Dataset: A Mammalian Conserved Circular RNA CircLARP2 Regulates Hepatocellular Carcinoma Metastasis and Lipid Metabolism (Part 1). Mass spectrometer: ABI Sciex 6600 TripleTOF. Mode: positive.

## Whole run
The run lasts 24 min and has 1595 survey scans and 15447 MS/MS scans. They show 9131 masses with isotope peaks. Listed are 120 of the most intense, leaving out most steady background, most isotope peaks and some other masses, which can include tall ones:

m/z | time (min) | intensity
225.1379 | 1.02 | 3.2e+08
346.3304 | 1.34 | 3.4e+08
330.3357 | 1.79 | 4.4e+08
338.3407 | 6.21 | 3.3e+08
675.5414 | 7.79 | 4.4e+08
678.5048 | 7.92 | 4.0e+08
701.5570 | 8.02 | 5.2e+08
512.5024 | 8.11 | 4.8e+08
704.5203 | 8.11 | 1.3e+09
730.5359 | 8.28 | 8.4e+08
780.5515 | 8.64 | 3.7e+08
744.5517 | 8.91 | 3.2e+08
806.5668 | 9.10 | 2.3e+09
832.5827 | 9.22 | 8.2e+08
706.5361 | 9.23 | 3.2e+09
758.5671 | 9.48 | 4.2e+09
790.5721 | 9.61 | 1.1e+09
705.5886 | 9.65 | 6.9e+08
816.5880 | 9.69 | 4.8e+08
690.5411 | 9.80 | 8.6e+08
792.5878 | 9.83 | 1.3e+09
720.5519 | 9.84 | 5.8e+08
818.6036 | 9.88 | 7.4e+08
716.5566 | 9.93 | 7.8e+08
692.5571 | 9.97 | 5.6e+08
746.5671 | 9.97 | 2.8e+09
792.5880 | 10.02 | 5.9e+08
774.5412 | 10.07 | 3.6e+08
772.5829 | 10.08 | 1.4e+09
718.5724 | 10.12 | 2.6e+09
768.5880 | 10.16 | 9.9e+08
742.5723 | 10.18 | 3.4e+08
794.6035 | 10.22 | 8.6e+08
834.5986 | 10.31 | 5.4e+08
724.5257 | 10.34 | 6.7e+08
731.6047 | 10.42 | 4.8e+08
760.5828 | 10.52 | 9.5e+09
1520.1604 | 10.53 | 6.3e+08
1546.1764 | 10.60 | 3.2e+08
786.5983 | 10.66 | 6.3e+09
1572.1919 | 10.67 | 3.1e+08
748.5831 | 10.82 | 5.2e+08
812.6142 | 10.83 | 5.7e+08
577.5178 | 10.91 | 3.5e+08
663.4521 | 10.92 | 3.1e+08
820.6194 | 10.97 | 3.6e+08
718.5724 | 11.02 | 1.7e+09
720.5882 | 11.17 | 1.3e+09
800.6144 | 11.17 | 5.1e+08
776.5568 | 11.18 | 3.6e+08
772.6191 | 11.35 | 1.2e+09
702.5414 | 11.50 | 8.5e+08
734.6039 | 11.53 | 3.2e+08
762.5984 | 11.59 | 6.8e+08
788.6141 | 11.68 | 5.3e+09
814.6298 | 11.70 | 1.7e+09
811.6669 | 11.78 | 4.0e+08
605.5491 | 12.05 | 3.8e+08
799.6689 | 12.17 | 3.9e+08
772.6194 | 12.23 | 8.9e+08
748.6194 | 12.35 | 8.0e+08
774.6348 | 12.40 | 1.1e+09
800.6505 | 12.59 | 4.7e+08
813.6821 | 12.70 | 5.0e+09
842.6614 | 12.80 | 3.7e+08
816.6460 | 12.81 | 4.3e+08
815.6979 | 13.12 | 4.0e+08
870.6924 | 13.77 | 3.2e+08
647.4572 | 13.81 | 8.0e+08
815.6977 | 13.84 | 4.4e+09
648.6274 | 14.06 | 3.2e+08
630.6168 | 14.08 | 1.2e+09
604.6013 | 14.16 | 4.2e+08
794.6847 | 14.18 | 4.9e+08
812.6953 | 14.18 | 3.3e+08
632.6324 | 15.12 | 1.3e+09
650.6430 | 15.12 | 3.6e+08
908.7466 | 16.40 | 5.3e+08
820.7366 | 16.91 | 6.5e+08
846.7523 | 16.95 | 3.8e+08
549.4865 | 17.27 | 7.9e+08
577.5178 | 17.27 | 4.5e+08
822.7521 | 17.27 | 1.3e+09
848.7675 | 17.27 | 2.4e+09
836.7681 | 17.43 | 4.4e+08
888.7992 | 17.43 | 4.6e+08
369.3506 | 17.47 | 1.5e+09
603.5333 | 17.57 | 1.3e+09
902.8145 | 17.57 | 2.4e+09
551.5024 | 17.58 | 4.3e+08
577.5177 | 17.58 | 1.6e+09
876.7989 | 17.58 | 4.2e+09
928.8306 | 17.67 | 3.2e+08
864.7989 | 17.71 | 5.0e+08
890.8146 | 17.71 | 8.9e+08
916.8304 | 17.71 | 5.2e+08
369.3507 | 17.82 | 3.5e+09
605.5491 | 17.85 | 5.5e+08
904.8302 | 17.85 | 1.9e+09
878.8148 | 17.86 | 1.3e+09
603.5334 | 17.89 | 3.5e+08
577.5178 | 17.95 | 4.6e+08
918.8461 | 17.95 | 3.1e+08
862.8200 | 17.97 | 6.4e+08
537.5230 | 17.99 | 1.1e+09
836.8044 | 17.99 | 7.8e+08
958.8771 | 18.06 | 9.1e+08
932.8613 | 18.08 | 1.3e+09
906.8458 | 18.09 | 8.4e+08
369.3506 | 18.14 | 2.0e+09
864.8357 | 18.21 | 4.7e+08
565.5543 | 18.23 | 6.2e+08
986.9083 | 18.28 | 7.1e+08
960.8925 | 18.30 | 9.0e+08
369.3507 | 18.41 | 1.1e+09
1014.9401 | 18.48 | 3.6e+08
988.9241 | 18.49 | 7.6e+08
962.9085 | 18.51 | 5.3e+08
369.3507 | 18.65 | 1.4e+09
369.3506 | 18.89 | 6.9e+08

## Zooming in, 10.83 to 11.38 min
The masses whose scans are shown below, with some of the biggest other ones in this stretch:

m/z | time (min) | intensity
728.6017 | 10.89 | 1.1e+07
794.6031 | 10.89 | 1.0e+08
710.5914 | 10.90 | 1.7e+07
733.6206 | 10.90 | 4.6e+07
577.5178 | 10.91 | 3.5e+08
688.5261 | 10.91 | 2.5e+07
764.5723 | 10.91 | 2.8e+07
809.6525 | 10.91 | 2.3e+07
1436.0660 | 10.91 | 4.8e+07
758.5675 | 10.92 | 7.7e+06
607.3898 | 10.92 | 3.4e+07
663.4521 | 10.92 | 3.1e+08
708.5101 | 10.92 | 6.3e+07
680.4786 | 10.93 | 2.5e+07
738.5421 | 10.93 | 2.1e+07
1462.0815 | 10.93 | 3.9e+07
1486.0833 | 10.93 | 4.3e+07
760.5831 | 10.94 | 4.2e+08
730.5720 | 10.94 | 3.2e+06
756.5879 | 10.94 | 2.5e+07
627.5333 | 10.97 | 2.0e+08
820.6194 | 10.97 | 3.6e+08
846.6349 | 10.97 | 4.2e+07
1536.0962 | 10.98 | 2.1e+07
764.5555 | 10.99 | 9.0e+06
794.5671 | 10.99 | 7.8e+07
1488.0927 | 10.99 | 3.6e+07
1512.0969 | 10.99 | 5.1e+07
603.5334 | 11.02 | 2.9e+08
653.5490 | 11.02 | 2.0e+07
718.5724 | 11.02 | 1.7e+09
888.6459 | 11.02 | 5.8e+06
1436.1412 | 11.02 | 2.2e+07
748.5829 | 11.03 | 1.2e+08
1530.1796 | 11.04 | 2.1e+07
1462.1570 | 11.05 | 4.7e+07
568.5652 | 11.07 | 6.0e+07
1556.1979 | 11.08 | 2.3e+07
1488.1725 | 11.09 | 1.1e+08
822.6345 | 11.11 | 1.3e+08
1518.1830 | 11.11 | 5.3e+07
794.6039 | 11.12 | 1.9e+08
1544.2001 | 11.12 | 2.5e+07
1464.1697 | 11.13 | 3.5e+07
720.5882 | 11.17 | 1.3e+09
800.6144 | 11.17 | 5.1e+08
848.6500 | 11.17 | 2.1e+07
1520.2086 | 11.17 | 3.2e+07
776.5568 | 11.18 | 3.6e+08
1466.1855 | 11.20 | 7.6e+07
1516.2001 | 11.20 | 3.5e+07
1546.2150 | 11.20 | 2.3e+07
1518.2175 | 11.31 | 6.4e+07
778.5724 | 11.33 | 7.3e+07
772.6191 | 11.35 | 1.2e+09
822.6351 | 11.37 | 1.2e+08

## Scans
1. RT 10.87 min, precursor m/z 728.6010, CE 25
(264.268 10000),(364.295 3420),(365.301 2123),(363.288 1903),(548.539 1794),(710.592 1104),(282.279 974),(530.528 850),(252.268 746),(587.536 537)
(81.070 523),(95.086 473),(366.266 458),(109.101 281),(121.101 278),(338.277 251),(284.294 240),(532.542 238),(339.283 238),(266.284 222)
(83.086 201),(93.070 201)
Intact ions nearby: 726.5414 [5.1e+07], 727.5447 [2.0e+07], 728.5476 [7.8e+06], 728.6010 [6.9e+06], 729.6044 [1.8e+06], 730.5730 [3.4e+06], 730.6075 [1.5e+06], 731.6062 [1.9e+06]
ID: Tentatively the lipid HexCer 36:1;O2 (C42H81NO8, [M+H]+). (p = 0.68) The spectrum may be mixed.
Annotated peaks:
  m/z 710.592 C42H80NO7+ loss of H2O
  m/z 548.539 C36H70NO2+ loss of C6H12O6
  m/z 363.288 C23H39O3+
  m/z 282.279 C18H36NO+
  m/z 264.268 C18H34N+
  m/z 252.268 C17H34N+
  m/z 95.086 C7H11+
  m/z 81.070 C6H9+

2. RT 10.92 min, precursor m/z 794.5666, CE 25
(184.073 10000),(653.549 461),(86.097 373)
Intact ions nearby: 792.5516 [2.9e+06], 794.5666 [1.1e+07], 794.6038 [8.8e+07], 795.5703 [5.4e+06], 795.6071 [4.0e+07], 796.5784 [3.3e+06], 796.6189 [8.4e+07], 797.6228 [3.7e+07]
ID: C45H81NO8P+; most likely C45H80NO8P as [M+H]+. No structure assigned. (p = 0.99). Likely class: Glycerophospholipids.
Annotated peaks:
  m/z 184.073 C5H15NO4P+

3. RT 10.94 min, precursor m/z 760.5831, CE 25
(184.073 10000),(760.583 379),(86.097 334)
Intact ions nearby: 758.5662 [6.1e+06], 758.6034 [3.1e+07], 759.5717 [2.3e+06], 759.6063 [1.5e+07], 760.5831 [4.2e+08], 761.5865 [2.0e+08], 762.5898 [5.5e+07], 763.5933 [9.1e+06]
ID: C42H83NO8P+; most likely C42H82NO8P as [M+H]+. No structure assigned. (p = 0.94). Likely class: Glycerophospholipids.
Annotated peaks:
  m/z 760.583 C42H83NO8P+ (precursor)
  m/z 184.073 C5H15NO4P+

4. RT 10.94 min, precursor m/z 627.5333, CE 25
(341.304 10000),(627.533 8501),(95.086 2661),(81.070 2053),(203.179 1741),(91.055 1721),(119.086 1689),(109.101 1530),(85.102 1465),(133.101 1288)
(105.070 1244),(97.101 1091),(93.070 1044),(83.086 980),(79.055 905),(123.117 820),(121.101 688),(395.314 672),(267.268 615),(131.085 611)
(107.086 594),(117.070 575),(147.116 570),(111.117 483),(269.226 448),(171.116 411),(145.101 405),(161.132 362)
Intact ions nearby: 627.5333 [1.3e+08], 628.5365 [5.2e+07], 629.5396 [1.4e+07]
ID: The ion is C41H71O4+. (p = 0.96).
Annotated peaks:
  m/z 627.533 C41H71O4+ (precursor)
  m/z 341.304 C21H41O3+
  m/z 269.226 C20H29+
  m/z 267.268 C18H35O+
  m/z 203.179 C15H23+
  m/z 171.116 C13H15+
  m/z 147.116 C11H15+
  m/z 145.101 C11H13+
  m/z 133.101 C10H13+
  m/z 131.085 C10H11+
  m/z 123.117 C9H15+
  m/z 121.101 C9H13+
  m/z 119.086 C9H11+
  m/z 117.070 C9H9+
  m/z 111.117 C8H15+
  m/z 109.101 C8H13+
  m/z 107.086 C8H11+
  m/z 105.070 C8H9+
  m/z 97.101 C7H13+
  m/z 95.086 C7H11+
  m/z 93.070 C7H9+
  m/z 91.055 C7H7+
  m/z 85.102 C6H13+
  m/z 83.086 C6H11+
  m/z 81.070 C6H9+
  m/z 79.055 C6H7+

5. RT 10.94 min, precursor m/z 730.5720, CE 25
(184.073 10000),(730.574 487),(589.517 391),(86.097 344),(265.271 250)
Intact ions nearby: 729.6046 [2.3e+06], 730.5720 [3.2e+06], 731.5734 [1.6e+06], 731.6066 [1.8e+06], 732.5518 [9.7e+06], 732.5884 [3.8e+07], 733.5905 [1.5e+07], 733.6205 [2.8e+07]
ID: The ion is C41H81NO7P+. (p = 0.99). Likely class: Glycerophospholipids.
Annotated peaks:
  m/z 730.574 C41H81NO7P+ (precursor)
  m/z 184.073 C5H15NO4P+

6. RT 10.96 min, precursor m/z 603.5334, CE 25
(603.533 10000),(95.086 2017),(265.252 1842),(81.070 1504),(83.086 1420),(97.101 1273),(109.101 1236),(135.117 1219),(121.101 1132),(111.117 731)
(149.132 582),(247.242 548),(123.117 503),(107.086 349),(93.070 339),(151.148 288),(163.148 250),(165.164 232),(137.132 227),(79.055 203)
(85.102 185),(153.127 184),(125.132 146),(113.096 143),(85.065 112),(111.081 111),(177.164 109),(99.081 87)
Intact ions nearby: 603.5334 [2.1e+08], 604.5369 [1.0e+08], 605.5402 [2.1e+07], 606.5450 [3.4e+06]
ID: The ion is C39H71O4+. (p = 1.00). Likely class: Glycerolipids.
Annotated peaks:
  m/z 603.533 C39H71O4+ (precursor)
  m/z 265.252 C18H33O+
  m/z 247.242 C18H31+
  m/z 177.164 C13H21+
  m/z 165.164 C12H21+
  m/z 163.148 C12H19+
  m/z 153.127 C10H17O+
  m/z 151.148 C11H19+
  m/z 149.132 C11H17+
  m/z 137.132 C10H17+
  m/z 135.117 C10H15+
  m/z 125.132 C9H17+
  m/z 123.117 C9H15+
  m/z 121.101 C9H13+
  m/z 113.096 C7H13O+
  m/z 111.117 C8H15+
  m/z 111.081 C7H11O+
  m/z 109.101 C8H13+
  m/z 107.086 C8H11+
  m/z 99.081 C6H11O+
  m/z 97.101 C7H13+
  m/z 95.086 C7H11+
  m/z 93.070 C7H9+
  m/z 85.102 C6H13+
  m/z 85.065 C5H9O+
  m/z 83.086 C6H11+
  m/z 81.070 C6H9+
  m/z 79.055 C6H7+

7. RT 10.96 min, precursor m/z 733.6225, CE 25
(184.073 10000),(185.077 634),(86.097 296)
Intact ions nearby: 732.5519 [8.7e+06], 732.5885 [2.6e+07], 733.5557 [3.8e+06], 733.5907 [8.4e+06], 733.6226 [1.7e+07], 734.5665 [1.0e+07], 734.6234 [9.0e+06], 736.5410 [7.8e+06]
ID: C41H86N2O6P+; most likely C41H85N2O6P as [M+H]+. No structure assigned. (p = 1.00). Likely class: Sphingolipids.
Annotated peaks:
  m/z 184.073 C5H15NO4P+

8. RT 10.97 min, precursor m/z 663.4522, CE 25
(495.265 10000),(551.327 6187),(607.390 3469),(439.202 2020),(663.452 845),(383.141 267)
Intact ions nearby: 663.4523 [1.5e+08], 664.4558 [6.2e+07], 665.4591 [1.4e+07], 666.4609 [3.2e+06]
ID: [M+H]+, C42H63O4P, CC(C)(C)c1ccc(OP(=O)(Oc2ccc(C(C)(C)C)cc2C(C)(C)C)Oc2ccc(C(C)(C)C)cc2C(C)(C)C)c(C(C)(C)C)c1, Tris(2,4-di-tert-butylphenyl)phosphate [level 2] A positional isomer or stereoisomer could give the same spectrum.
Annotated peaks:
  m/z 663.452 C42H64O4P+ (precursor)
  m/z 607.390 C38H56O4P+ loss of C4H8
  m/z 551.327 C34H48O4P+ loss of C8H16
  m/z 495.265 C30H40O4P+ loss of C12H24
  m/z 439.202 C26H32O4P+
  m/z 383.141 C22H24O4P+

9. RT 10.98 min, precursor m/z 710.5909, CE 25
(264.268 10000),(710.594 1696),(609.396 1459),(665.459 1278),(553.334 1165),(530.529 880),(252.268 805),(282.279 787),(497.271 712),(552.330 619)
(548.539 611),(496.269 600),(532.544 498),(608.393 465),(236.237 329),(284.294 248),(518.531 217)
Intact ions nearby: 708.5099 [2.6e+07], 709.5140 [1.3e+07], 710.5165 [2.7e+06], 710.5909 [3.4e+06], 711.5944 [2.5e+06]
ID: Elutes with scan 1, and together they fit one molecule, C42H81NO8, as [M+H]+ there and [M+H-H2O]+ here. That would make the ion C42H80NO7+.
Annotated peaks:
  m/z 710.594 C42H80NO7+ (precursor)
  m/z 548.539 C36H70NO2+ loss of C6H10O5
  m/z 532.544 C36H70NO+ loss of C6H10O6
  m/z 530.529 C36H68NO+ loss of C6H12O6
  m/z 282.279 C18H36NO+
  m/z 264.268 C18H34N+
  m/z 252.268 C17H34N+

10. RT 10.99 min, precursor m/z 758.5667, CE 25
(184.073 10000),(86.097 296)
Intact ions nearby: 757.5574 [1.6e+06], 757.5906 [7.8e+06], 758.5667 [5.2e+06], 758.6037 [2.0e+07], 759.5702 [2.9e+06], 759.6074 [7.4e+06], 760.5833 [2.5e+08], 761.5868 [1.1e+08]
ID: [M+H]+ of PC 34:2, C42H80NO8P. (p = 0.99).
Annotated peaks:
  m/z 184.073 C5H15NO4P+

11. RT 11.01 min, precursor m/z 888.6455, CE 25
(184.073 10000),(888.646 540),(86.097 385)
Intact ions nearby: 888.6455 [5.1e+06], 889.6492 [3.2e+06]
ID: [M+H]+ of PC 44:7, C52H90NO8P. (p = 1.00).
Annotated peaks:
  m/z 888.646 C52H91NO8P+ (precursor)
  m/z 184.073 C5H15NO4P+

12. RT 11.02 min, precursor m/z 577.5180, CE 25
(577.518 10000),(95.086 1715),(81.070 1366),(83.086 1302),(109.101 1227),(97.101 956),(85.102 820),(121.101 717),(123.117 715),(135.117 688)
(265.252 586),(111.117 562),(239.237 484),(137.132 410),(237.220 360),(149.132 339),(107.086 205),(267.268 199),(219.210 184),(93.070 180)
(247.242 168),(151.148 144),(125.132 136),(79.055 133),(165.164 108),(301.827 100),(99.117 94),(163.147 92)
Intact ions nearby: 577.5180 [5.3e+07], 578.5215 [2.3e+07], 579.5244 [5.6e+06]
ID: The ion is C37H69O4+. (p = 1.00). Likely class: Glycerolipids.
Annotated peaks:
  m/z 577.518 C37H69O4+ (precursor)
  m/z 267.268 C18H35O+
  m/z 265.252 C18H33O+
  m/z 247.242 C18H31+
  m/z 239.237 C16H31O+
  m/z 237.220 C16H29O+
  m/z 165.164 C12H21+
  m/z 163.147 C12H19+
  m/z 151.148 C11H19+
  m/z 149.132 C11H17+
  m/z 137.132 C10H17+
  m/z 135.117 C10H15+
  m/z 125.132 C9H17+
  m/z 123.117 C9H15+
  m/z 121.101 C9H13+
  m/z 111.117 C8H15+
  m/z 109.101 C8H13+
  m/z 107.086 C8H11+
  m/z 99.117 C7H15+
  m/z 97.101 C7H13+
  m/z 95.086 C7H11+
  m/z 93.070 C7H9+
  m/z 85.102 C6H13+
  m/z 83.086 C6H11+
  m/z 81.070 C6H9+
  m/z 79.055 C6H7+

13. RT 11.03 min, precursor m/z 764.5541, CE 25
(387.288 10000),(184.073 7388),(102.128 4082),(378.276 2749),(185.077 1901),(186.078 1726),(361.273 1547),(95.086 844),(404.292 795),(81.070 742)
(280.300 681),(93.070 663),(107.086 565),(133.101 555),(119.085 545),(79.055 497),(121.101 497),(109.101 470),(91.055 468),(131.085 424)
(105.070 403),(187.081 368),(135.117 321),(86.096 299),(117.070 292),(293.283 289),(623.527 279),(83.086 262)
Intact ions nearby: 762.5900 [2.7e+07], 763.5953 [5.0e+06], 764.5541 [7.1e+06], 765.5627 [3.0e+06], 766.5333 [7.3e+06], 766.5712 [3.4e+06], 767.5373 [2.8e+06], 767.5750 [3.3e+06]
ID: [M+H]+ of PC O-36:6, C44H78NO7P (rule-based lipid annotation). Sum composition; the individual chains are not resolved.
Annotated peaks:
  m/z 404.292 C21H43NO4P+
  m/z 387.288 C25H39O3+
  m/z 378.276 C19H41NO4P+
  m/z 280.300 C19H38N+
  m/z 184.073 C5H15NO4P+
  m/z 133.101 C10H13+
  m/z 131.085 C10H11+
  m/z 121.101 C9H13+
  m/z 119.085 C9H11+
  m/z 109.101 C8H13+
  m/z 107.086 C8H11+
  m/z 105.070 C8H9+
  m/z 102.128 C6H16N+
  m/z 95.086 C7H11+
  m/z 93.070 C7H9+
  m/z 91.055 C7H7+
  m/z 81.070 C6H9+
  m/z 79.055 C6H7+

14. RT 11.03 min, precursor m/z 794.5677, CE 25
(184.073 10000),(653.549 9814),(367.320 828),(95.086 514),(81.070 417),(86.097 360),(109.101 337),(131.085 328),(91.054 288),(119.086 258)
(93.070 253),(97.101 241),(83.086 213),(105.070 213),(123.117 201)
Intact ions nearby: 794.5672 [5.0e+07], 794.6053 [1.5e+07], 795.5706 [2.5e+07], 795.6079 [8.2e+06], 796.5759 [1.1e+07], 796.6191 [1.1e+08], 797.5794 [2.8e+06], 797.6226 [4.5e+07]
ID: The ion is C45H81NO8P+. (p = 1.00).
Annotated peaks:
  m/z 367.320 C23H43O3+
  m/z 184.073 C5H15NO4P+
  m/z 95.086 C7H11+
  m/z 81.070 C6H9+

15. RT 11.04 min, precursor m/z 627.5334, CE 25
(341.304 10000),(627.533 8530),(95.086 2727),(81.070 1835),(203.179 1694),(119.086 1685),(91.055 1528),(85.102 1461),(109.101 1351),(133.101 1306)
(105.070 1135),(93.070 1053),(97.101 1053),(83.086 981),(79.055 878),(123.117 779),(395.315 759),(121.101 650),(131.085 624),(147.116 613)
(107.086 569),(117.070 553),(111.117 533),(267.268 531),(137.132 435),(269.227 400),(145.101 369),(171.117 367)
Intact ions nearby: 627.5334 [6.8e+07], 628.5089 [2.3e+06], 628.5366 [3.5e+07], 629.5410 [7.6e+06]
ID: The ion is C41H71O4+. (p = 0.96). Likely class: Glycerolipids.
Annotated peaks:
  m/z 627.533 C41H71O4+ (precursor)
  m/z 395.315 C24H43O4+
  m/z 341.304 C21H41O3+
  m/z 269.227 C20H29+
  m/z 267.268 C18H35O+
  m/z 203.179 C15H23+
  m/z 147.116 C11H15+
  m/z 137.132 C10H17+
  m/z 133.101 C10H13+
  m/z 131.085 C10H11+
  m/z 123.117 C9H15+
  m/z 121.101 C9H13+
  m/z 119.086 C9H11+
  m/z 117.070 C9H9+
  m/z 111.117 C8H15+
  m/z 109.101 C8H13+
  m/z 107.086 C8H11+
  m/z 105.070 C8H9+
  m/z 97.101 C7H13+
  m/z 95.086 C7H11+
  m/z 93.070 C7H9+
  m/z 91.055 C7H7+
  m/z 85.102 C6H13+
  m/z 83.086 C6H11+
  m/z 81.070 C6H9+
  m/z 79.055 C6H7+

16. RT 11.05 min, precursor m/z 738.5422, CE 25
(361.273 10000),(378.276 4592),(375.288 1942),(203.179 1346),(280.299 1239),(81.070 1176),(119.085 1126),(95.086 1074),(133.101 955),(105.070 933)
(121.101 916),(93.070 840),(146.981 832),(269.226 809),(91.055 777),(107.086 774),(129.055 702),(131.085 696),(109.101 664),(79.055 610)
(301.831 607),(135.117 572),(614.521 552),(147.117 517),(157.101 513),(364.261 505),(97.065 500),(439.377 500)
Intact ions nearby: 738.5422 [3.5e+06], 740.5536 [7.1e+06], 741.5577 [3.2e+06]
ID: The ion is C42H77NO7P+. (p = 1.00).
Annotated peaks:
  m/z 439.377 C27H51O4+
  m/z 378.276 C19H41NO4P+
  m/z 375.288 C24H39O3+
  m/z 364.261 C18H39NO4P+
  m/z 361.273 C23H37O3+
  m/z 280.299 C19H38N+
  m/z 269.226 C20H29+
  m/z 203.179 C15H23+
  m/z 157.101 C12H13+
  m/z 147.117 C11H15+
  m/z 135.117 C10H15+
  m/z 133.101 C10H13+
  m/z 131.085 C10H11+
  m/z 129.055 C6H9O3+
  m/z 121.101 C9H13+
  m/z 119.085 C9H11+
  m/z 109.101 C8H13+
  m/z 107.086 C8H11+
  m/z 105.070 C8H9+
  m/z 97.065 C6H9O+
  m/z 95.086 C7H11+
  m/z 93.070 C7H9+
  m/z 91.055 C7H7+
  m/z 81.070 C6H9+
  m/z 79.055 C6H7+

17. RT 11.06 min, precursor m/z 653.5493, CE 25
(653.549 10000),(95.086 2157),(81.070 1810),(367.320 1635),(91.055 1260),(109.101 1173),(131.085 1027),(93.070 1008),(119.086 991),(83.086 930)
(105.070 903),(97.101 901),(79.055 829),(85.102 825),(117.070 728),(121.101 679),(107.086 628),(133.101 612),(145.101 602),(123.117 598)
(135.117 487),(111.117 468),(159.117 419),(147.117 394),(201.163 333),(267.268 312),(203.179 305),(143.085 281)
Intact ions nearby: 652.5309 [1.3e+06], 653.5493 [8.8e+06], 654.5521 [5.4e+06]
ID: Tentative composition C43H73O4+. (p = 0.88). Likely class: Glycerolipids.
Annotated peaks:
  m/z 653.549 C43H73O4+ (precursor)
  m/z 367.320 C23H43O3+
  m/z 267.268 C18H35O+
  m/z 203.179 C15H23+
  m/z 201.163 C15H21+
  m/z 159.117 C12H15+
  m/z 147.117 C11H15+
  m/z 145.101 C11H13+
  m/z 143.085 C11H11+
  m/z 135.117 C10H15+
  m/z 133.101 C10H13+
  m/z 131.085 C10H11+
  m/z 123.117 C9H15+
  m/z 121.101 C9H13+
  m/z 119.086 C9H11+
  m/z 117.070 C9H9+
  m/z 111.117 C8H15+
  m/z 109.101 C8H13+
  m/z 107.086 C8H11+
  m/z 105.070 C8H9+
  m/z 97.101 C7H13+
  m/z 95.086 C7H11+
  m/z 93.070 C7H9+
  m/z 91.055 C7H7+
  m/z 85.102 C6H13+
  m/z 83.086 C6H11+
  m/z 81.070 C6H9+
  m/z 79.055 C6H7+

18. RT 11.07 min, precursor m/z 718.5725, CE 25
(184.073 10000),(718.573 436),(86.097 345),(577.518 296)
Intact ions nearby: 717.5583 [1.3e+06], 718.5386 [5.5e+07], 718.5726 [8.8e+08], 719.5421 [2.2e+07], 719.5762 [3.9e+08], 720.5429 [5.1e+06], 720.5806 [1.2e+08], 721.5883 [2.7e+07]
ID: C40H81NO7P+; most likely C40H80NO7P as [M+H]+. No structure assigned. (p = 0.96). Likely class: Glycerophospholipids.
Annotated peaks:
  m/z 718.573 C40H81NO7P+ (precursor)
  m/z 184.073 C5H15NO4P+

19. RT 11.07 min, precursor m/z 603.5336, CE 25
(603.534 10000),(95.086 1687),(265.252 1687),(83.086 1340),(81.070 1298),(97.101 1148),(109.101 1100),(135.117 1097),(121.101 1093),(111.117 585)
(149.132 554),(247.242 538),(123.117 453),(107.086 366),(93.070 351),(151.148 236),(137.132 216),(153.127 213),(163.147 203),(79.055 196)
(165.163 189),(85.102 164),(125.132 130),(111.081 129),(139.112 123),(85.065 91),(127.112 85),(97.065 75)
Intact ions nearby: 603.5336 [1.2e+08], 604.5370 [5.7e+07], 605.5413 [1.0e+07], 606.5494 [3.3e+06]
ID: The ion is C39H71O4+. (p = 1.00). Likely class: Glycerolipids.
Annotated peaks:
  m/z 603.534 C39H71O4+ (precursor)
  m/z 265.252 C18H33O+
  m/z 247.242 C18H31+
  m/z 165.163 C12H21+
  m/z 163.147 C12H19+
  m/z 153.127 C10H17O+
  m/z 151.148 C11H19+
  m/z 149.132 C11H17+
  m/z 139.112 C9H15O+
  m/z 137.132 C10H17+
  m/z 135.117 C10H15+
  m/z 127.112 C8H15O+
  m/z 125.132 C9H17+
  m/z 123.117 C9H15+
  m/z 121.101 C9H13+
  m/z 111.117 C8H15+
  m/z 111.081 C7H11O+
  m/z 109.101 C8H13+
  m/z 107.086 C8H11+
  m/z 97.101 C7H13+
  m/z 97.065 C6H9O+
  m/z 95.086 C7H11+
  m/z 93.070 C7H9+
  m/z 85.102 C6H13+
  m/z 85.065 C5H9O+
  m/z 83.086 C6H11+
  m/z 81.070 C6H9+
  m/z 79.055 C6H7+

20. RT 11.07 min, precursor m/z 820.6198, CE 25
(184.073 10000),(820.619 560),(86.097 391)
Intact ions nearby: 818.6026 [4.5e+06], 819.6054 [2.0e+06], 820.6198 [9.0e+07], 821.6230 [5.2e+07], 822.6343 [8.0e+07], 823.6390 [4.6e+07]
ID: C48H87NO7P+; most likely C48H86NO7P as [M+H]+. No structure assigned. (p = 0.91). Likely class: Glycerophospholipids.
Annotated peaks:
  m/z 820.619 C48H87NO7P+ (precursor)
  m/z 184.073 C5H15NO4P+

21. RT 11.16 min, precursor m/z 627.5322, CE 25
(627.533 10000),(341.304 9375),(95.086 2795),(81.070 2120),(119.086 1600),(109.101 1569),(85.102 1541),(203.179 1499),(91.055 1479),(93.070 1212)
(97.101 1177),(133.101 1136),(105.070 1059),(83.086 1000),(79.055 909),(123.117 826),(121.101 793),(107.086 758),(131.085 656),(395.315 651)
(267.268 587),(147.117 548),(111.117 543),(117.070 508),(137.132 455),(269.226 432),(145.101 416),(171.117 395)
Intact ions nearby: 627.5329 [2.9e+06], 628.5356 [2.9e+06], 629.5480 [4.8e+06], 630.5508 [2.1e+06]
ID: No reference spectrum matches. No confident formula. Low-mass fragments fit 147.117 C11H15+, 133.101 C10H13+, 131.085 C10H11+, 123.117 C9H15+, 121.101 C9H13+, 119.086 C9H11+, 117.070 C9H9+, 111.117 C8H15+, 109.101 C8H13+, 107.086 C8H11+, 105.070 C8H9+, 97.101 C7H13+, 95.086 C7H11+, 93.070 C7H9+, 91.055 C7H7+, 85.102 C6H13+, 83.086 C6H11+, 81.070 C6H9+, 79.055 C6H7+.

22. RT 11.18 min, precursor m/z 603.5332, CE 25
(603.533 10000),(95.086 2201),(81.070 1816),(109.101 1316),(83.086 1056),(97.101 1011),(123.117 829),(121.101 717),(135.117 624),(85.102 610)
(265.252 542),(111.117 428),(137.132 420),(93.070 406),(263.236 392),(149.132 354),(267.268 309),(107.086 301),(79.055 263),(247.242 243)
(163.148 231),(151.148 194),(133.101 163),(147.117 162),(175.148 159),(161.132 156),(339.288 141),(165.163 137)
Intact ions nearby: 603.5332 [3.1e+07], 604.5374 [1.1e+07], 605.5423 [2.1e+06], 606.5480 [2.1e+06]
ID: C39H71O4+; most likely C39H72O5 as [M+H-H2O]+. No structure assigned. (p = 0.88). Likely class: Glycerolipids.
Annotated peaks:
  m/z 603.533 C39H71O4+ (precursor)
  m/z 267.268 C18H35O+
  m/z 265.252 C18H33O+
  m/z 263.236 C18H31O+
  m/z 247.242 C18H31+
  m/z 175.148 C13H19+
  m/z 165.163 C12H21+
  m/z 163.148 C12H19+
  m/z 161.132 C12H17+
  m/z 151.148 C11H19+
  m/z 149.132 C11H17+
  m/z 147.117 C11H15+
  m/z 137.132 C10H17+
  m/z 135.117 C10H15+
  m/z 133.101 C10H13+
  m/z 123.117 C9H15+
  m/z 121.101 C9H13+
  m/z 111.117 C8H15+
  m/z 109.101 C8H13+
  m/z 107.086 C8H11+
  m/z 97.101 C7H13+
  m/z 95.086 C7H11+
  m/z 93.070 C7H9+
  m/z 85.102 C6H13+
  m/z 83.086 C6H11+
  m/z 81.070 C6H9+
  m/z 79.055 C6H7+

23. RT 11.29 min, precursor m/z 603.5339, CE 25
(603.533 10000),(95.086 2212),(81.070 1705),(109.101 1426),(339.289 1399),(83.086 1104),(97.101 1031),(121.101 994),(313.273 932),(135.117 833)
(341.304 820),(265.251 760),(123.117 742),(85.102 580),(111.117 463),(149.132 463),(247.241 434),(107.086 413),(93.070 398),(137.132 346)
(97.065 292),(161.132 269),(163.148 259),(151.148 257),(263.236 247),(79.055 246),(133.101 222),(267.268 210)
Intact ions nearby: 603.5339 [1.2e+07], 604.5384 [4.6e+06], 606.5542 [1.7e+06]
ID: C39H71O4+; most likely C39H72O5 as [M+H-H2O]+. No structure assigned. (p = 0.85). Likely class: Glycerolipids.
Annotated peaks:
  m/z 603.533 C39H71O4+ (precursor)
  m/z 341.304 C21H41O3+
  m/z 339.289 C21H39O3+
  m/z 313.273 C19H37O3+
  m/z 267.268 C18H35O+
  m/z 263.236 C18H31O+
  m/z 247.241 C18H31+
  m/z 163.148 C12H19+
  m/z 161.132 C12H17+
  m/z 151.148 C11H19+
  m/z 149.132 C11H17+
  m/z 137.132 C10H17+
  m/z 135.117 C10H15+
  m/z 133.101 C10H13+
  m/z 123.117 C9H15+
  m/z 121.101 C9H13+
  m/z 111.117 C8H15+
  m/z 109.101 C8H13+
  m/z 107.086 C8H11+
  m/z 97.101 C7H13+
  m/z 97.065 C6H9O+
  m/z 95.086 C7H11+
  m/z 93.070 C7H9+
  m/z 85.102 C6H13+
  m/z 83.086 C6H11+
  m/z 81.070 C6H9+
  m/z 79.055 C6H7+

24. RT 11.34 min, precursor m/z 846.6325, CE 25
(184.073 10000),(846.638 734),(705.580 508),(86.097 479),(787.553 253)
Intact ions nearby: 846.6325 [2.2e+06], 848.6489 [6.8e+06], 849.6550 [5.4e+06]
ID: C50H89NO7P+; most likely C50H88NO7P as [M+H]+. No structure assigned. A better scan would help confirm this. (p = 0.76).
Annotated peaks:
  m/z 846.638 C50H89NO7P+ (precursor)
  m/z 184.073 C5H15NO4P+
  m/z 86.097 C5H12N+

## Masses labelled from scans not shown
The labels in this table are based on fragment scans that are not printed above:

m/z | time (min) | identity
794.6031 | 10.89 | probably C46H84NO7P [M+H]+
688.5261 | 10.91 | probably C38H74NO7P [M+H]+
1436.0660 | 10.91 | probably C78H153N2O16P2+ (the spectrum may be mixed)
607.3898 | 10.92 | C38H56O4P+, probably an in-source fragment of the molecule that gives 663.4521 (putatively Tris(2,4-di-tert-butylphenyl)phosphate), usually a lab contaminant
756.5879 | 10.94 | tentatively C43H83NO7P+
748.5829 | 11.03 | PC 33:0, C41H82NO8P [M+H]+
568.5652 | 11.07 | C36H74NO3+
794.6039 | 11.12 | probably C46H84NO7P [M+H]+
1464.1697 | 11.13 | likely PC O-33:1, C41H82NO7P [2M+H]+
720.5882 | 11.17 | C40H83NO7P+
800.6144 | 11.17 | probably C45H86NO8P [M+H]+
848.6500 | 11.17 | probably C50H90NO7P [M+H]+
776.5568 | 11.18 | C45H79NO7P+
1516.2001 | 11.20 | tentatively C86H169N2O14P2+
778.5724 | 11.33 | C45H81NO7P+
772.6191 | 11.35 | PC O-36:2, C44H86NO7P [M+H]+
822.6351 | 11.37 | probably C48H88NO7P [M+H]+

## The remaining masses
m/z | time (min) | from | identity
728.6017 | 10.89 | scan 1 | tentatively HexCer 36:1;O2, C42H81NO8 [M+H]+ (the spectrum may be mixed)
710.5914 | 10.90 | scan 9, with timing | probably [M+H-H2O]+ of the molecule that gives 728.6017 (tentatively HexCer 36:1;O2)
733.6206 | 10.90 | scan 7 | probably C41H85N2O6P [M+H]+
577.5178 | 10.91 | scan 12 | C37H69O4+
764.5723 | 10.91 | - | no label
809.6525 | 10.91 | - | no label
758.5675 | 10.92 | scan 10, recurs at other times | PC 34:2, C42H80NO8P [M+H]+ (perhaps background, or a peak's tail)
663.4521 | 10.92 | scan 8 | putatively Tris(2,4-di-tert-butylphenyl)phosphate, C42H63O4P [M+H]+, usually a lab contaminant
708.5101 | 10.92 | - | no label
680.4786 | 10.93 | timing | probably [M+NH4]+ of the molecule that gives 663.4521 (putatively Tris(2,4-di-tert-butylphenyl)phosphate), usually a lab contaminant
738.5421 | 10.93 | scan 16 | C42H77NO7P+
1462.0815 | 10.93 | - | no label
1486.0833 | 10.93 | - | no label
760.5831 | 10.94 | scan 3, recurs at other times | probably C42H82NO8P [M+H]+ (perhaps background, or a peak's tail)
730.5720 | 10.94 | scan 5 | C41H81NO7P+
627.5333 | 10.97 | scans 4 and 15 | C41H71O4+
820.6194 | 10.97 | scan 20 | probably C48H86NO7P [M+H]+
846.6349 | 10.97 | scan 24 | probably C50H88NO7P [M+H]+
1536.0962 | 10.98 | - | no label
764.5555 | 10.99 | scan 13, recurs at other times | PC O-36:6, C44H78NO7P [M+H]+ (perhaps background, or a peak's tail)
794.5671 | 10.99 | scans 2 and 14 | probably C45H80NO8P [M+H]+
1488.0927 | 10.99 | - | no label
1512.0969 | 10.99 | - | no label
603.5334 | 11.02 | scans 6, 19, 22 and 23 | probably C39H72O5 [M+H-H2O]+
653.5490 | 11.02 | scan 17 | tentatively C43H73O4+
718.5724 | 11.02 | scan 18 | probably C40H80NO7P [M+H]+
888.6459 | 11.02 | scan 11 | PC 44:7, C52H90NO8P [M+H]+
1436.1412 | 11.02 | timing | probably [2M+H]+ of the molecule that gives 718.5724 (C40H80NO7P)
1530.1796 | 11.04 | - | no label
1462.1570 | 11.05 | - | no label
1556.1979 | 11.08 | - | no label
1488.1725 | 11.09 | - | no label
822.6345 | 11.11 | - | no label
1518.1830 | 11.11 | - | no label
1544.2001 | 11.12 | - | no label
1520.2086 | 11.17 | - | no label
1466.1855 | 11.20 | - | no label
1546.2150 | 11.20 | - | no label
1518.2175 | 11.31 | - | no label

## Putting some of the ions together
- At 10.89 min, 2 masses probably come from one molecule, tentatively HexCer 36:1;O2 (C42H81NO8): 728.6017 [M+H]+ and 710.5914 [M+H-H2O]+.
- At 10.92 min, 3 masses probably come from one molecule, putatively Tris(2,4-di-tert-butylphenyl)phosphate (C42H63O4P), usually a lab contaminant: 663.4521 [M+H]+, 680.4786 [M+NH4]+ and 607.3898 fragment.
- At 11.02 min, 2 masses probably come from one molecule, C40H80NO7P: 718.5724 [M+H]+ and 1436.1412 [2M+H]+.